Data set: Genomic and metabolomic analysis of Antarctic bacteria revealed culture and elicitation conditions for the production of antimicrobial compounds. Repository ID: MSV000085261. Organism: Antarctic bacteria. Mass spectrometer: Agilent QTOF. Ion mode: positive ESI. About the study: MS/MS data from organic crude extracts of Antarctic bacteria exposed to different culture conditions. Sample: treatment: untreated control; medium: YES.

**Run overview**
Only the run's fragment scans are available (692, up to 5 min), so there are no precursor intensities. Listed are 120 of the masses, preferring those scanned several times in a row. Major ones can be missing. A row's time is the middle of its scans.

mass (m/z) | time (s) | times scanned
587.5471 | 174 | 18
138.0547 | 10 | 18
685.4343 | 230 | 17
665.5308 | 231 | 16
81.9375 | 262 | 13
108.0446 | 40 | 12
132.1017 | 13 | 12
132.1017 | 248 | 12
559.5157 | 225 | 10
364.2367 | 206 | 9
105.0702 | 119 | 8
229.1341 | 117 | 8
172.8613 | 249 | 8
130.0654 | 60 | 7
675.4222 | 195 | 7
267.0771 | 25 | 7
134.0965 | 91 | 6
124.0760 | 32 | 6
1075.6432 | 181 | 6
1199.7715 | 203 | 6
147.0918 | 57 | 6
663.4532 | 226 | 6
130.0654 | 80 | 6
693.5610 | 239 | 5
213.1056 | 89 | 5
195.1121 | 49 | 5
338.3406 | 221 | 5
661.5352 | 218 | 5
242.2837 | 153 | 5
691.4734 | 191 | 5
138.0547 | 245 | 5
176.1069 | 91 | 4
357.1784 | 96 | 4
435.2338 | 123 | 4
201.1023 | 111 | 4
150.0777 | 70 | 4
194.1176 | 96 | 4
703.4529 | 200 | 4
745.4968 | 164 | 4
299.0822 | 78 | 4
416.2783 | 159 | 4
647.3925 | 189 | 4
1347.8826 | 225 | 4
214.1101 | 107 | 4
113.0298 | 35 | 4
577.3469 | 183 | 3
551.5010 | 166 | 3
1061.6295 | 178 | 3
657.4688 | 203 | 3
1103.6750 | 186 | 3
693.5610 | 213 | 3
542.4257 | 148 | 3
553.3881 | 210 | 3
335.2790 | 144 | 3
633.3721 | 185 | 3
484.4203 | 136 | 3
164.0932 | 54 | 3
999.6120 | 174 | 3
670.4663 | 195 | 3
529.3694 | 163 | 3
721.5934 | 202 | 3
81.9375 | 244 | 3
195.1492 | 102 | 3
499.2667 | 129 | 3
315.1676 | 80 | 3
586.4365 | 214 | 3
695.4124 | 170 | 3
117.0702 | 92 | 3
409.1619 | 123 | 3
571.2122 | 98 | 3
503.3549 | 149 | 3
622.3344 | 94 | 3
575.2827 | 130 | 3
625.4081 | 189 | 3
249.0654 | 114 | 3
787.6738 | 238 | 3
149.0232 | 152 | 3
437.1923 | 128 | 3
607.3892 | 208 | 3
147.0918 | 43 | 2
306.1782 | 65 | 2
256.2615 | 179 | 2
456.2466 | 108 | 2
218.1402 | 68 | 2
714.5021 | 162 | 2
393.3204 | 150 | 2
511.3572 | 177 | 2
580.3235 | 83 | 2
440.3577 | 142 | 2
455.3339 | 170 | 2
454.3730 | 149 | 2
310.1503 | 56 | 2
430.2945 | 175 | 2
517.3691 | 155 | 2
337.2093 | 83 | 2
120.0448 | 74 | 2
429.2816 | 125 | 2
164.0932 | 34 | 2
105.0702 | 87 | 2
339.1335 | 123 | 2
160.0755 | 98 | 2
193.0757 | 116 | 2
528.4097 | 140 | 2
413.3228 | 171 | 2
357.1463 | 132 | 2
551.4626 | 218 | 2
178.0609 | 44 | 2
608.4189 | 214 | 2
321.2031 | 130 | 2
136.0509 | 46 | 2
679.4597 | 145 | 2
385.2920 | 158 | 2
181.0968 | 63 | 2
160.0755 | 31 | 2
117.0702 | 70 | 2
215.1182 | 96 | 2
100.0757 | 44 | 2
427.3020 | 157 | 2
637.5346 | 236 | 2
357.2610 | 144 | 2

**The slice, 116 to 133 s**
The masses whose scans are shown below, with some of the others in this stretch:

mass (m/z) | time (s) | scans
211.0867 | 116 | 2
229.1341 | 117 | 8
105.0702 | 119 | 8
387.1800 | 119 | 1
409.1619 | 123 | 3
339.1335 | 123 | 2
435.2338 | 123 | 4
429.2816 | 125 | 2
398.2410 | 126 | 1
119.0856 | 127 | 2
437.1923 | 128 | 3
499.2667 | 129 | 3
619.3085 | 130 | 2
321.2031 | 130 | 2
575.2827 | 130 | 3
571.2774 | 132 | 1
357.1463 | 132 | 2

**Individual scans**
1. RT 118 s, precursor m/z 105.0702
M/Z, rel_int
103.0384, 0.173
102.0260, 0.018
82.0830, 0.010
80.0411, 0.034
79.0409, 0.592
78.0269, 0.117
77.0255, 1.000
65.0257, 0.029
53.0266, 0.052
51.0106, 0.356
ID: Tentative composition C8H9+. A better scan would help confirm this. Some main peaks are unassigned, so the spectrum may be mixed.

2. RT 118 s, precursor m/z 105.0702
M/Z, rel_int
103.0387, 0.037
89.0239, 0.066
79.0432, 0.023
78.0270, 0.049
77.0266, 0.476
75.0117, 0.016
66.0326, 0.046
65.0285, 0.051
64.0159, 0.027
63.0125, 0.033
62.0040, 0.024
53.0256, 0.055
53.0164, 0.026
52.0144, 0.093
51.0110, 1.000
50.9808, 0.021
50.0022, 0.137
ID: Tentative composition C8H9+. Some main peaks are unassigned, so the spectrum may be mixed.

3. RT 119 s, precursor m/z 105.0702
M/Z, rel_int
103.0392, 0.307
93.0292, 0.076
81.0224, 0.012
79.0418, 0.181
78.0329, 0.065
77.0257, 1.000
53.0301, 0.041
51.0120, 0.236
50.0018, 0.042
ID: Tentative composition C8H9+. A better scan would help confirm this. Some main peaks are unassigned, so the spectrum may be mixed.

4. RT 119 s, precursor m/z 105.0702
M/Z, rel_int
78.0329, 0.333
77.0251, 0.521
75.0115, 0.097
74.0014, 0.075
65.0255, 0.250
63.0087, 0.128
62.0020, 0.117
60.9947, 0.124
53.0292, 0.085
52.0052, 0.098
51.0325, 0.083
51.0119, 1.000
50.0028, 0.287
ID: Tentative composition C8H9+. Some main peaks are unassigned, so the spectrum may be mixed.

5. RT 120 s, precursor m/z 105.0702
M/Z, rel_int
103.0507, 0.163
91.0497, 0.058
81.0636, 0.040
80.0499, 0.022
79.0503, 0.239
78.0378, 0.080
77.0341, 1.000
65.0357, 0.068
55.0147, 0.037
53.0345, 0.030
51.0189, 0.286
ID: The ion is C8H9+. A better scan would help confirm this. Some main peaks are unassigned, so the spectrum may be mixed.

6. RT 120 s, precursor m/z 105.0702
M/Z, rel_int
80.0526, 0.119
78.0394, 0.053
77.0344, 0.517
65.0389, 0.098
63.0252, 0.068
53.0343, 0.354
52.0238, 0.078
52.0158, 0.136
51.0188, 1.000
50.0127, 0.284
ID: Tentative composition C8H9+. A better scan would help confirm this. Some main peaks are unassigned, so the spectrum may be mixed.

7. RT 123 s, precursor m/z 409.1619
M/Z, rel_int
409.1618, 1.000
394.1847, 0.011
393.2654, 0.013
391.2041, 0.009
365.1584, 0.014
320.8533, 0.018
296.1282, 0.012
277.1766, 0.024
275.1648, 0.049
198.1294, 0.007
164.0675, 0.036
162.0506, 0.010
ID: Tentative composition C22H26NaO6+. A better scan would help confirm this.

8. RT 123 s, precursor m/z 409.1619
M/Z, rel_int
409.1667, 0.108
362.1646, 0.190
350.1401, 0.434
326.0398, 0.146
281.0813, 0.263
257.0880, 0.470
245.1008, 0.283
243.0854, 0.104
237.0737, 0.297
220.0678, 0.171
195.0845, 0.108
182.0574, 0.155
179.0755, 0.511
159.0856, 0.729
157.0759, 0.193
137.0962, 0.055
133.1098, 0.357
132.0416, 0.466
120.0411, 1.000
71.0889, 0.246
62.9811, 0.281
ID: Tentative composition C22H26NaO6+. A better scan would help confirm this. Some main peaks are unassigned, so the spectrum may be mixed.

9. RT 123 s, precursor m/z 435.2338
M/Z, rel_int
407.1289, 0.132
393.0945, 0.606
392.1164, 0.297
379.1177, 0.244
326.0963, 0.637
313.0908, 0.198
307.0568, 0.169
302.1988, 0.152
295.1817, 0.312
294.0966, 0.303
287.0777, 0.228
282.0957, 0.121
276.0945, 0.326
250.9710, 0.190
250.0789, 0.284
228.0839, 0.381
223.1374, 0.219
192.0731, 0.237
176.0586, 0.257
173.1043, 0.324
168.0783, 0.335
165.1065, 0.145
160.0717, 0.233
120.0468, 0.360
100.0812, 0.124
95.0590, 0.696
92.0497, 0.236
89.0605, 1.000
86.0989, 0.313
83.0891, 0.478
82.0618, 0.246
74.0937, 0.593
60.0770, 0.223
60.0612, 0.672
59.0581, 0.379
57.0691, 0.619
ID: Low-mass fragments fit 92.0497 C6H6N+, 89.0605 C4H9O2+, 57.0691 C4H9+. Possible markers: 89.0605 (polyethylene glycol unit).

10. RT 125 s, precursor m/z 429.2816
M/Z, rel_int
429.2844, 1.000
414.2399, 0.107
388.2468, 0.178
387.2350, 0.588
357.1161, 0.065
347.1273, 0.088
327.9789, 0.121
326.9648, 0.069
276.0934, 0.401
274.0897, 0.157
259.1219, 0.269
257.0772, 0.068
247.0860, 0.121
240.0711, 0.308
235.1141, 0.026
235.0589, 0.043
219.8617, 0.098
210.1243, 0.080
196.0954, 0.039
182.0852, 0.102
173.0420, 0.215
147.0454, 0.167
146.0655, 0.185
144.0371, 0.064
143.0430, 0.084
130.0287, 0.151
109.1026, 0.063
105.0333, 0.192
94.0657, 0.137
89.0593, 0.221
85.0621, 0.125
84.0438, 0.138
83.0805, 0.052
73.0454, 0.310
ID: Neutral losses: C3H6 to 387.2350. Low-mass fragments fit 94.0657 C6H8N+, 89.0593 C4H9O2+. Possible markers: 89.0593 (polyethylene glycol unit).

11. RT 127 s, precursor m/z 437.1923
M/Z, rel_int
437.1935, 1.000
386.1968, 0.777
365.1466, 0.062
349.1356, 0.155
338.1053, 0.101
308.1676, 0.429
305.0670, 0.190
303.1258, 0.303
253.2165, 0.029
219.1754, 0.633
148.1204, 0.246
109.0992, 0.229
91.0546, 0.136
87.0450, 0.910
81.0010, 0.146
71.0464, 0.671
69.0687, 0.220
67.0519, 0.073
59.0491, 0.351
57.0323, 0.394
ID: Tentative composition C24H30NaO6+. This ion alone may not settle the call. (p = 0.81).
Fragment ions: 57.0323 = C3H5O+; 59.0491 = C3H7O+; 69.0687 = C5H9+; 87.0450 = C4H7O2+; 91.0546 = C7H7+; 219.1754 = C15H23O+; 437.1935 = C24H30NaO6+ precursor

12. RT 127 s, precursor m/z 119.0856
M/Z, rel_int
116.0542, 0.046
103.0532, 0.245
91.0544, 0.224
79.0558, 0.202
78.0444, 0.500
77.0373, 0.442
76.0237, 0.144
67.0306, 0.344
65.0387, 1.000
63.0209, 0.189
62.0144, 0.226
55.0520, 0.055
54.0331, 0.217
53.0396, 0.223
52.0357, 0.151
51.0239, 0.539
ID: The ion is C9H11+. (p = 0.99).
Fragment ions: 51.0239 = C4H3+; 53.0396 = C4H5+; 65.0387 = C5H5+; 77.0373 = C6H5+; 91.0544 = C7H7+; 103.0532 = C8H7+

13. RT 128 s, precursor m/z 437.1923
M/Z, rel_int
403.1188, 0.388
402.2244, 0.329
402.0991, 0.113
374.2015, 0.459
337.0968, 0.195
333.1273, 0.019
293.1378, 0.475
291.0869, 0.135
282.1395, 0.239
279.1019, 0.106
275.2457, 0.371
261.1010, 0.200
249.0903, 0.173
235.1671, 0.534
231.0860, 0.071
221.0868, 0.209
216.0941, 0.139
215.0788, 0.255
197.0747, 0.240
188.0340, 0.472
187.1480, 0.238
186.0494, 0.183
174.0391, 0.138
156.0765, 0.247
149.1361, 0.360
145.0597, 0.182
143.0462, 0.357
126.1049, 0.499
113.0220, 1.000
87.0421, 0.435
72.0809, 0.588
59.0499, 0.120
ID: Tentative composition C24H30NaO6+. This ion alone may not settle the call.

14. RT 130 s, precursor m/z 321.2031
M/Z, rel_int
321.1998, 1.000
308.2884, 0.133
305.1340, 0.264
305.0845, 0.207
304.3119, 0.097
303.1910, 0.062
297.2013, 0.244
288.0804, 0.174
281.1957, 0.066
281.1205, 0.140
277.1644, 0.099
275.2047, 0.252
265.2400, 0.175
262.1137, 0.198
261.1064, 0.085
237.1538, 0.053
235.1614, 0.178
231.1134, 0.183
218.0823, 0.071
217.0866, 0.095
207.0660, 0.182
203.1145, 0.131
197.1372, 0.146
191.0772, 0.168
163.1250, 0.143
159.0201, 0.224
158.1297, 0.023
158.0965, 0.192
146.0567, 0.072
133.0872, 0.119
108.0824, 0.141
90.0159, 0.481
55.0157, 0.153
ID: Neutral losses: H2O to 303.1910. Low-mass fragments fit 158.0965 C11H12N+.

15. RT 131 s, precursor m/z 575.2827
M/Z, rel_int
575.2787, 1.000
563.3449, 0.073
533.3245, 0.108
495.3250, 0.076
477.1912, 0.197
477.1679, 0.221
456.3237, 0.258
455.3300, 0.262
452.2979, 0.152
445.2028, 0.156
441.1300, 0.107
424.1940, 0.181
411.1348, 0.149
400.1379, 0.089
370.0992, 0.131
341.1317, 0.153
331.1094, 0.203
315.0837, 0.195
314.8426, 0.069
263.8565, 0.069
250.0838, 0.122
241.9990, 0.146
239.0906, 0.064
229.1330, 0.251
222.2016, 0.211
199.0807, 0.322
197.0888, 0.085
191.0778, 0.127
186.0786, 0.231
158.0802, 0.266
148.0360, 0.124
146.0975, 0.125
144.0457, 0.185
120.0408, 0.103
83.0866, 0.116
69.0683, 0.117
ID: Low-mass fragments fit 83.0866 C6H11+, 69.0683 C5H9+.

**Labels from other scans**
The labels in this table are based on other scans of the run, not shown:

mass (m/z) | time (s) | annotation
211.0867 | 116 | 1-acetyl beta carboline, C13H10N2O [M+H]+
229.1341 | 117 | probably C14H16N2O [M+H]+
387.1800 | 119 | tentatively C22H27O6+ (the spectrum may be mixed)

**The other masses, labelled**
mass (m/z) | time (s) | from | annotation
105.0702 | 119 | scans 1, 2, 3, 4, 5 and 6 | tentatively C8H9+ (the spectrum may be mixed)
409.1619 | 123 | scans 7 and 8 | tentatively C22H26NaO6+
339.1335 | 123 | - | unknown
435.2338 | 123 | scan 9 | unknown
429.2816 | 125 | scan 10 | unknown
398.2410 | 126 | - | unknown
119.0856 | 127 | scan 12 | C9H11+
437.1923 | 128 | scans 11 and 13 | tentatively C24H30NaO6+
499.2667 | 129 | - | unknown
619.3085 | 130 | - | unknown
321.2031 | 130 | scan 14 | unknown
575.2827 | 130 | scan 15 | unknown
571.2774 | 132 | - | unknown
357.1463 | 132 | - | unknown